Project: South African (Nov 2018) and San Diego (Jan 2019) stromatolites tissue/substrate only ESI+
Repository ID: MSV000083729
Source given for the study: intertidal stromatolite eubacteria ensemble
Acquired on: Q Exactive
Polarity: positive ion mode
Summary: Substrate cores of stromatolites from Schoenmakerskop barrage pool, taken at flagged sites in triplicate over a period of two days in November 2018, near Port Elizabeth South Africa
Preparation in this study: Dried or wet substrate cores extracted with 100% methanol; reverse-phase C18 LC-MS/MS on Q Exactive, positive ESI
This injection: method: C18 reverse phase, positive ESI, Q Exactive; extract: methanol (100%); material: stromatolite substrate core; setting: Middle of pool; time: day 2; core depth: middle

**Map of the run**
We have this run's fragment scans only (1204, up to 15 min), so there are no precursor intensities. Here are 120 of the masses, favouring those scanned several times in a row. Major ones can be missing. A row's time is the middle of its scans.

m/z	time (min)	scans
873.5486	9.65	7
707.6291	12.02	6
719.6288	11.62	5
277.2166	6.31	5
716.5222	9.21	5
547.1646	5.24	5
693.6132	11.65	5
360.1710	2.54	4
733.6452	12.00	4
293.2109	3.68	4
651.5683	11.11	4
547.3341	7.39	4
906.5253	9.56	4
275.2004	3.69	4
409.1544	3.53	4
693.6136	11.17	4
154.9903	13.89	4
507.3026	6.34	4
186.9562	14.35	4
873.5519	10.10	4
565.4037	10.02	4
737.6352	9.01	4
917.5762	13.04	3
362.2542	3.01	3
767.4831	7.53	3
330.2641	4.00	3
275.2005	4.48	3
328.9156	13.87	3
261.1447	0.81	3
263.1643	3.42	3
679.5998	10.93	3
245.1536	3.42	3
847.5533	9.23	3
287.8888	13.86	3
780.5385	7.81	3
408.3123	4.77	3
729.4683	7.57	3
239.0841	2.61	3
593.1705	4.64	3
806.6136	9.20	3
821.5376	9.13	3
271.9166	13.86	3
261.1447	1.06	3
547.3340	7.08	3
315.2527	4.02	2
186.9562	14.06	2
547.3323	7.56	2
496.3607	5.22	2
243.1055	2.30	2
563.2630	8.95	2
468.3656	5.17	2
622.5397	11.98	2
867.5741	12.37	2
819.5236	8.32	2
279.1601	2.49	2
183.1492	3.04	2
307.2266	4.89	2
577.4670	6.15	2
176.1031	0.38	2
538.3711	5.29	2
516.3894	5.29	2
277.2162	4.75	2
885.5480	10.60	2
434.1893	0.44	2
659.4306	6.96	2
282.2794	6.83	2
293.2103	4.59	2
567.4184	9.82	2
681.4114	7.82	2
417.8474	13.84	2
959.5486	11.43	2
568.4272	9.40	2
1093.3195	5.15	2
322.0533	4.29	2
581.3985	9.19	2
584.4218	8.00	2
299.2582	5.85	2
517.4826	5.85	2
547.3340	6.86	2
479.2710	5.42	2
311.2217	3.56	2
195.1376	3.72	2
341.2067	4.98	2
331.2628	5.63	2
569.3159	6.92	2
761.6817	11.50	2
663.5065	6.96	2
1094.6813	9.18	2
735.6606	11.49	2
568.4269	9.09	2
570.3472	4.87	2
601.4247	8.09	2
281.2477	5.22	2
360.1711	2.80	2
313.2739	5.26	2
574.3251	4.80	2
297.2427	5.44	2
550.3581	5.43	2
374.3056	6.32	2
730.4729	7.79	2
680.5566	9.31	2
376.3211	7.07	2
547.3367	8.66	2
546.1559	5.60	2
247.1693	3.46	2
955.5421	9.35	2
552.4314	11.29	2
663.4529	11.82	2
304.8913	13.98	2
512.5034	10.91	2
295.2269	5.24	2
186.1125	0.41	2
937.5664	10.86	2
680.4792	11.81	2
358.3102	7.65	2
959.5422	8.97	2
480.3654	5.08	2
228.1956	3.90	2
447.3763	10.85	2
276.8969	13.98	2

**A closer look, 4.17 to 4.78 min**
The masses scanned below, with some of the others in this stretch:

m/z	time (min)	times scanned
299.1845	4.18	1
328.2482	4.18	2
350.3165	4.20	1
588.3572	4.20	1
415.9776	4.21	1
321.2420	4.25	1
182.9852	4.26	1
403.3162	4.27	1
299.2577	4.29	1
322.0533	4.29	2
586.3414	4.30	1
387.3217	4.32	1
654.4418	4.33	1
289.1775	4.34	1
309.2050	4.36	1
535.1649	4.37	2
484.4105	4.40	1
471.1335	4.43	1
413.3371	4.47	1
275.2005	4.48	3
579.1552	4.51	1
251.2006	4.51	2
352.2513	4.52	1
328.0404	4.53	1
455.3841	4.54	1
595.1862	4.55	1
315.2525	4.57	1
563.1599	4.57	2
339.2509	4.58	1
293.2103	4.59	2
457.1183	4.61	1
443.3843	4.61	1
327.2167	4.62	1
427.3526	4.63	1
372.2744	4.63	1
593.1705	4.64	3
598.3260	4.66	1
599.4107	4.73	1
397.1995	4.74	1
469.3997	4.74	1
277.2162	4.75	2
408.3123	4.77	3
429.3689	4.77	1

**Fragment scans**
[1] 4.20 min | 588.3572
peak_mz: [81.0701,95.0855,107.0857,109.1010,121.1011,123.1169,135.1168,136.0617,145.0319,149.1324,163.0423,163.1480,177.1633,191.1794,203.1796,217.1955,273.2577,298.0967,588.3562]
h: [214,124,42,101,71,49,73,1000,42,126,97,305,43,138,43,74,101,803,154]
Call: Tentative formulas, best first: C31H50N5O4S+ 0.22. By mass alone: 163.1480 C12H19+, 149.1324 C11H17+, 136.0617 C5H6N5+, 135.1168 C10H15+, 121.1011 C9H13+, 109.1010 C8H13+, 95.0855 C7H11+, 81.0701 C6H9+.

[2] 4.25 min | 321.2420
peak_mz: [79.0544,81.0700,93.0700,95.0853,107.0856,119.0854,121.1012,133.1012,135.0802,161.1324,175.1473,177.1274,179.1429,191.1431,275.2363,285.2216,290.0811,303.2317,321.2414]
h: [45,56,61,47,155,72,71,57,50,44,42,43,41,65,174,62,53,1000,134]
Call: [M+H]+ of C20H32O3; a weak lead is 12,15-Epoxy-13,14-dimethyloctadeca-12,14,16-trienoic acid, CC=Cc1oc(CCCCCCCCCCC(=O)O)c(C)c1C or something close to it.
Fragment ions: 79.0544 C6H7+; 81.0700 C6H9+; 93.0700 C7H9+; 95.0853 C7H11+; 107.0856 C8H11+; 119.0854 C9H11+; 121.1012 C9H13+; 133.1012 C10H13+ (C10H20O3 lost); 135.0802 C9H11O+ (C11H22O2 lost); 161.1324 C12H17+ (C8H16O3 lost); 175.1473 C13H19+ (C7H14O3 lost); 177.1274 C12H17O+ (C8H16O2 lost); 179.1429 C12H19O+ (C8H14O2 lost); 191.1431 C13H19O+ (C7H14O2 lost); 275.2363 C19H31O+ (CH2O2 lost); 285.2216 C20H29O+ (2 H2O lost); 303.2317 C20H31O2+ (H2O lost); 321.2414 precursor

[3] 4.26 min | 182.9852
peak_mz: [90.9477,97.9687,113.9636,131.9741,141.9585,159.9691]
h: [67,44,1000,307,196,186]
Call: Likely inorganic or metal-containing ion.

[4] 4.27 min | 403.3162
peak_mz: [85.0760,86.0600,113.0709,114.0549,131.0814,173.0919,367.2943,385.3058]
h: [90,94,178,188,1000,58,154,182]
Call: Likely formula C21H42N2O5 ([M+H]+, ion C21H43N2O5+). Class: Carboxylic acids and derivatives.
Fragment ions: 85.0760 C4H9N2+; 86.0600 C4H8NO+; 113.0709 C5H9N2O+; 114.0549 C5H8NO2+; 131.0814 C5H11N2O2+; 173.0919 C7H13N2O3+; 367.2943 C21H39N2O3+ (2 H2O lost); 385.3058 C21H41N2O4+ (H2O lost)

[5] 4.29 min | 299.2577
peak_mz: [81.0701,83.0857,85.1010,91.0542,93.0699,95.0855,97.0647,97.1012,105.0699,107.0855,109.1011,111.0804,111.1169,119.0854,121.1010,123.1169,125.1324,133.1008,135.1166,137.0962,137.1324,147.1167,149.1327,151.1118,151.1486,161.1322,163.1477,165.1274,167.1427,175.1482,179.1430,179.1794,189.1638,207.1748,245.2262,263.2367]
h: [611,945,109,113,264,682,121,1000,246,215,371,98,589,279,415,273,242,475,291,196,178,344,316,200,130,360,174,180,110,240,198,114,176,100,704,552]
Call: Likely formula C18H34O3 ([M+H]+, ion C18H35O3+).
Fragment ions: 81.0701 C6H9+; 83.0857 C6H11+; 85.1010 C6H13+; 91.0542 C7H7+; 93.0699 C7H9+; 95.0855 C7H11+; 97.0647 C6H9O+; 97.1012 C7H13+; 105.0699 C8H9+; 107.0855 C8H11+; 109.1011 C8H13+ (C10H22O3 lost); 111.0804 C7H11O+ (C11H24O2 lost); 111.1169 C8H15+ (C10H20O3 lost); 119.0854 C9H11+; 121.1010 C9H13+; 123.1169 C9H15+ (C9H20O3 lost); 125.1324 C9H17+ (C9H18O3 lost); 133.1008 C10H13+; 135.1166 C10H15+; 137.0962 C9H13O+; 137.1324 C10H17+ (C8H18O3 lost); 147.1167 C11H15+; 149.1327 C11H17+; 151.1118 C10H15O+; 151.1486 C11H19+ (C7H16O3 lost); 161.1322 C12H17+; 163.1477 C12H19+; 167.1427 C11H19O+ (C7H16O2 lost); 179.1794 C13H23+ (C5H12O3 lost); 245.2262 C18H29+ (3 H2O lost); 263.2367 C18H31O+ (2 H2O lost)
Structure candidates for C18H34O3 [M+H]+, most likely first: FA 18:1+1O, CCCCCCCCC1OC1CCCCCCCC(=O)O (0.15); 10-Oxooctadecanoic acid, CCCCCCCCC(=O)CCCCCCCCC(=O)O (0.05); 12-Oxooctadecanoic acid, CCCCCCC(=O)CCCCCCCCCCC(=O)O (0.04); other (0.76)

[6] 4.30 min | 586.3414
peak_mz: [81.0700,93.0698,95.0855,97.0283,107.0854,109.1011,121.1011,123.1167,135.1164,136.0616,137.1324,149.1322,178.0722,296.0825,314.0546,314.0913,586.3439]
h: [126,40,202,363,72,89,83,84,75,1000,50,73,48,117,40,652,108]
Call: By mass alone: 149.1322 C11H17+, 136.0616 C5H6N5+, 135.1164 C10H15+, 123.1167 C9H15+, 121.1011 C9H13+, 109.1011 C8H13+, 107.0854 C8H11+, 97.0283 C5H5O2+, 95.0855 C7H11+, 81.0700 C6H9+.

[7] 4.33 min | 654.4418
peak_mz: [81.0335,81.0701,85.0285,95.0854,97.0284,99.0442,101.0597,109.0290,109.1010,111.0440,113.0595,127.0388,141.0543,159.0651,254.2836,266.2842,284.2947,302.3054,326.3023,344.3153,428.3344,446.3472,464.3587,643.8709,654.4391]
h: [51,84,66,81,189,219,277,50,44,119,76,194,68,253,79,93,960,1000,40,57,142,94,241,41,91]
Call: Best ion formula, uncertain: C32H64NO12+.
Fragment ions: 81.0335 C5H5O+; 81.0701 C6H9+; 85.0285 C4H5O2+; 95.0854 C7H11+; 97.0284 C5H5O2+; 99.0442 C5H7O2+; 101.0597 C5H9O2+; 109.0290 C6H5O2+; 109.1010 C8H13+; 111.0440 C6H7O2+; 113.0595 C6H9O2+; 127.0388 C6H7O3+; 141.0543 C7H9O3+; 159.0651 C7H11O4+; 254.2836 C17H36N+; 266.2842 C18H36N+; 284.2947 C18H38NO+; 302.3054 C18H40NO2+; 344.3153 C20H42NO3+; 446.3472 C24H48NO6+; 464.3587 C24H50NO7+ (C8H14O5 lost); 654.4391 precursor

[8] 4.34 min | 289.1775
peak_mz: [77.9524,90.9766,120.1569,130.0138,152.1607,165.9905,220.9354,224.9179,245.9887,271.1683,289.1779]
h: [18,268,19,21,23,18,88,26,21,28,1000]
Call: Best ion formula, uncertain: C14H21N6O+. The call may need more than this one scan.

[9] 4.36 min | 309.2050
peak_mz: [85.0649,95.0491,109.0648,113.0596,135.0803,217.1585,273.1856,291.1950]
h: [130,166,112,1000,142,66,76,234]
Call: Ion formula C18H29O4+; adduct and structure open.
Fragment ions: 85.0649 C5H9O+; 95.0491 C6H7O+; 109.0648 C7H9O+; 113.0596 C6H9O2+ (C12H20O2 lost); 135.0803 C9H11O+ (C9H18O3 lost); 217.1585 C15H21O+ (C3H8O3 lost); 273.1856 C18H25O2+ (2 H2O lost); 291.1950 C18H27O3+ (H2O lost)

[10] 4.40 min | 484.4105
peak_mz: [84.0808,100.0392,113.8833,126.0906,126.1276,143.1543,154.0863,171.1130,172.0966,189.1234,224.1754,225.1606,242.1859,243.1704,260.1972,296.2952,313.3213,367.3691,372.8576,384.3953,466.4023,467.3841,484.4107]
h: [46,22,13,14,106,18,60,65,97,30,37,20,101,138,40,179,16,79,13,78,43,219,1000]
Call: Likely formula C27H53N3O4 ([M+H]+, ion C27H54N3O4+). Class: Fatty Acyls.
Fragment ions: 84.0808 C5H10N+; 100.0392 C4H6NO2+; 126.0906 C7H12NO+; 126.1276 C8H16N+; 143.1543 C8H19N2+; 154.0863 C8H12NO2+; 171.1130 C8H15N2O2+; 172.0966 C8H14NO3+; 189.1234 C8H17N2O3+; 224.1754 C12H22N3O+; 225.1606 C12H21N2O2+; 242.1859 C12H24N3O2+; 243.1704 C12H23N2O3+; 260.1972 C12H26N3O3+; 296.2952 C19H38NO+ (C8H16N2O3 lost); 313.3213 C19H41N2O+ (C8H13NO3 lost); 367.3691 C23H47N2O+ (C4H7NO3 lost); 384.3953 C23H50N3O+ (C4H4O3 lost); 466.4023 C27H52N3O3+ (H2O lost); 467.3841 C27H51N2O4+ (NH3 lost); 484.4107 precursor
Structure candidates for C27H53N3O4 [M+H]+, most likely first: CCCCCCCCCCCCCCC(=O)NCCCCNCCCCNC(=O)CCC(=O)O (in silico) (0.23); other (0.77)

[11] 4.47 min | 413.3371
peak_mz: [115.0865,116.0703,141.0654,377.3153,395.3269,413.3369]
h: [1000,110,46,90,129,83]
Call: Likely formula C23H44N2O4 ([M+H]+, ion C23H45N2O4+). Class: Carboxylic acids and derivatives.
Fragment ions: 115.0865 C5H11N2O+; 116.0703 C5H10NO2+; 141.0654 C6H9N2O2+; 377.3153 C23H41N2O2+ (2 H2O lost); 395.3269 C23H43N2O3+ (H2O lost); 413.3369 precursor

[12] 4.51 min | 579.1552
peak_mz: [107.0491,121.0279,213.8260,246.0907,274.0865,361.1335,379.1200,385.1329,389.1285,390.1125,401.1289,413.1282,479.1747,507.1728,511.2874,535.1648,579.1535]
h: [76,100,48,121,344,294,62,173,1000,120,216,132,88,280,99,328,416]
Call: Best ion formula, uncertain: C36H23N2O6+.
Fragment ions: 107.0491 C7H7O+; 121.0279 C7H5O2+; 246.0907 C17H12NO+; 274.0865 C18H12NO2+; 361.1335 C25H17N2O+; 385.1329 C27H17N2O+ (C9H6O5 lost); 389.1285 C26H17N2O2+ (C10H6O4 lost); 390.1125 C26H16NO3+ (C10H7NO3 lost); 401.1289 C27H17N2O2+ (C9H6O4 lost); 413.1282 C28H17N2O2+ (C8H6O4 lost); 479.1747 C33H23N2O2+ (C3O4 lost); 535.1648 C35H23N2O4+ (CO2 lost); 579.1535 precursor

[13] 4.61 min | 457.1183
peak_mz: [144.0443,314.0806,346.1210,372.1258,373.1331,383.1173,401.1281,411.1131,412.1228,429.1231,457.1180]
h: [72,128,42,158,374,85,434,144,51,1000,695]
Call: Likely formula C29H16N2O4 ([M+H]+, ion C29H17N2O4+).
Fragment ions: 144.0443 C9H6NO+; 314.0806 C20H12NO3+ (C9H5NO lost); 372.1258 C26H16N2O+•; 373.1331 C26H17N2O+ (C3O3 lost); 383.1173 C27H15N2O+ (C2H2O3 lost); 401.1281 C27H17N2O2+ (C2O2 lost); 411.1131 C28H15N2O2+ (CH2O2 lost); 429.1231 C28H17N2O3+ (CO lost); 457.1180 precursor

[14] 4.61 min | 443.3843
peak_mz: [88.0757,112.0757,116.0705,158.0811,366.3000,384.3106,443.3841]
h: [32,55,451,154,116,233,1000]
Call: Tentative formulas, best first: C25H51N2O4+ 0.85. Top candidate: [M+H]+ of C25H50N2O4. Assuming C25H51N2O4+: peaks explained: 384.3106 C22H42NO4+, 366.3000 C22H40NO3+, 158.0811 C7H12NO3+, 116.0705 C5H10NO2+, 112.0757 C6H10NO+, 88.0757 C4H10NO+. Mass differences fit C3H9N to 384.3106.

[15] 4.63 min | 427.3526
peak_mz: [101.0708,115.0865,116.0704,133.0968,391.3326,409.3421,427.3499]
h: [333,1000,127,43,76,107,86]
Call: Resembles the [M+H]+ spectrum of Ornithine-C19:0 (CCCCCCCCCCCCCCCCCCC(=O)NC(CCCN)C(=O)O, m/z 413.3738); the precursor differs by +O -H2. Ion C24H47N2O4+, neutral C24H46N2O4. Treat the relationship as a lead only.
Fragment ions: 101.0708 C4H9N2O+; 115.0865 C5H11N2O+; 116.0704 C5H10NO2+; 133.0968 C5H13N2O2+; 391.3326 C24H43N2O2+ (2 H2O lost); 409.3421 C24H45N2O3+ (H2O lost); 427.3499 precursor

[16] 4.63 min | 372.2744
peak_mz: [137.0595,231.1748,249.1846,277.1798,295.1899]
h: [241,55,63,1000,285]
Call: Best ion formula, uncertain: C20H38NO5+.
Fragment ions: 137.0595 C8H9O2+; 277.1798 C17H25O3+; 295.1899 C17H27O4+

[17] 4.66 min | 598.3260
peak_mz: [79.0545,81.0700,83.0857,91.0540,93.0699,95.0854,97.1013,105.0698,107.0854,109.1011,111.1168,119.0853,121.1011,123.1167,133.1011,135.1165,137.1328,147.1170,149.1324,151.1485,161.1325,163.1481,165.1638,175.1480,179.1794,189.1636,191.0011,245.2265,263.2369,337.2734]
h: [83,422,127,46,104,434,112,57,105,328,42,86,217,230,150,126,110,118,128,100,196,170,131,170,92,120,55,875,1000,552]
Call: Tentatively the lipid SQMG 18:2 (C27H48O11S, [M+NH4]+).
Fragment ions: 79.0545 C6H7+; 81.0700 C6H9+; 83.0857 C6H11+; 91.0540 C7H7+; 93.0699 C7H9+; 95.0854 C7H11+; 97.1013 C7H13+; 105.0698 C8H9+; 107.0854 C8H11+; 109.1011 C8H13+; 111.1168 C8H15+; 119.0853 C9H11+; 121.1011 C9H13+; 123.1167 C9H15+; 133.1011 C10H13+; 135.1165 C10H15+; 137.1328 C10H17+; 147.1170 C11H15+; 149.1324 C11H17+; 151.1485 C11H19+; 161.1325 C12H17+; 163.1481 C12H19+; 165.1638 C12H21+; 175.1480 C13H19+; 179.1794 C13H23+; 189.1636 C14H21+; 191.0011 C6H7O5S+; 245.2265 C18H29+; 263.2369 C18H31O+; 337.2734 C21H37O3+

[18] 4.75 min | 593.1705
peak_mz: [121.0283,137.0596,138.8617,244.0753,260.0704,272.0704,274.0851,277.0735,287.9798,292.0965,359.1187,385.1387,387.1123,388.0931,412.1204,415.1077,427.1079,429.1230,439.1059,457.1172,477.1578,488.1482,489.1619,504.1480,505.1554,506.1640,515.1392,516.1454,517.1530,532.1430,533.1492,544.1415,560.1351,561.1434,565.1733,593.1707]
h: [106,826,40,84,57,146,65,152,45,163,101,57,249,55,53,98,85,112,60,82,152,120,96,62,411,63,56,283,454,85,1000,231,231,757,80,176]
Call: Best ion formula, uncertain: C37H25N2O6+.
Fragment ions: 121.0283 C7H5O2+; 137.0596 C8H9O2+; 244.0753 C17H10NO+; 260.0704 C17H10NO2+; 272.0704 C18H10NO2+; 274.0851 C18H12NO2+; 277.0735 C17H11NO3+•; 292.0965 C18H14NO3+; 359.1187 C25H15N2O+; 387.1123 C26H15N2O2+; 415.1077 C27H15N2O3+ (C10H10O3 lost); 427.1079 C28H15N2O3+ (C9H10O3 lost); 429.1230 C28H17N2O3+ (C9H8O3 lost); 439.1059 C29H15N2O3+ (C8H10O3 lost); 457.1172 C29H17N2O4+ (C8H8O2 lost); 477.1578 C33H21N2O2+ (C4H4O4 lost); 488.1482 C31H22NO5+ (C6H3NO lost); 505.1554 C34H21N2O3+ (C3H4O3 lost); 515.1392 C35H19N2O3+ (C2H6O3 lost); 516.1454 C32H22NO6+ (C5H3N lost); 517.1530 C35H21N2O3+ (C2H4O3 lost); 533.1492 C35H21N2O4+ (C2H4O2 lost); 544.1415 C36H20N2O4+•; 560.1351 C36H20N2O5+•; 561.1434 C36H21N2O5+ (CH4O lost); 565.1733 C36H25N2O5+ (CO lost); 593.1707 precursor

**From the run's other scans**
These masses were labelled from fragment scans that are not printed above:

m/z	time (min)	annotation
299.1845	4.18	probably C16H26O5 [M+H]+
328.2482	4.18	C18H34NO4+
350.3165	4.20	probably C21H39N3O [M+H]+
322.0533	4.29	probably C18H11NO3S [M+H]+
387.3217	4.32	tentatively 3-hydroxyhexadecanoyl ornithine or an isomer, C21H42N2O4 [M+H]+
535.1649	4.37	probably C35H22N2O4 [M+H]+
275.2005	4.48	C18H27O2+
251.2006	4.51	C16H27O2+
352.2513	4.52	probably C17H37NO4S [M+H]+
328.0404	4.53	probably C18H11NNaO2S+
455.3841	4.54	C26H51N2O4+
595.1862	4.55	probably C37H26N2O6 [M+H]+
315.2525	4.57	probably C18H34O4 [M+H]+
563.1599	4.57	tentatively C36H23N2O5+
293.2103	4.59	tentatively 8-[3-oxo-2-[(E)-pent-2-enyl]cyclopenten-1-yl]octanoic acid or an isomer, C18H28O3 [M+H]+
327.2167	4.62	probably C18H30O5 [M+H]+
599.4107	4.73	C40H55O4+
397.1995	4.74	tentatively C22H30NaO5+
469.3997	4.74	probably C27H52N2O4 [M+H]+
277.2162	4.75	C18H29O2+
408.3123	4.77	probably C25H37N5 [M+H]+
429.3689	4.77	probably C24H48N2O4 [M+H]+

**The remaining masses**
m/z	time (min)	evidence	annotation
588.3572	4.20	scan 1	unknown
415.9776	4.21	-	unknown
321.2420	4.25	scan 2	tentatively 12,15-Epoxy-13,14-dimethyloctadeca-12,14,16-trienoic acid or an isomer, C20H32O3 [M+H]+
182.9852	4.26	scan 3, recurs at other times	probably an inorganic or metal-containing ion (perhaps background, or a peak's tail)
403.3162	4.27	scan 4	probably C21H42N2O5 [M+H]+
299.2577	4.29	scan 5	probably C18H34O3 [M+H]+
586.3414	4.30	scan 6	unknown
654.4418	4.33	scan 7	tentatively C32H64NO12+
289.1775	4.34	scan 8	tentatively C14H21N6O+
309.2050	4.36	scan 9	C18H29O4+
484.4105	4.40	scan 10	probably C27H53N3O4 [M+H]+
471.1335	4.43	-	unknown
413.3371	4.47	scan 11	probably C23H44N2O4 [M+H]+
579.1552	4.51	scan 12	tentatively C36H23N2O6+
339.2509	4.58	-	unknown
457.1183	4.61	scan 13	probably C29H16N2O4 [M+H]+
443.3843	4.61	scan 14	unknown
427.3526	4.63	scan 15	probably C24H46N2O4 [M+H]+
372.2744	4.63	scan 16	tentatively C20H38NO5+
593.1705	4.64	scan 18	tentatively C37H25N2O6+
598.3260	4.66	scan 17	tentatively SQMG 18:2, C27H48O11S [M+NH4]+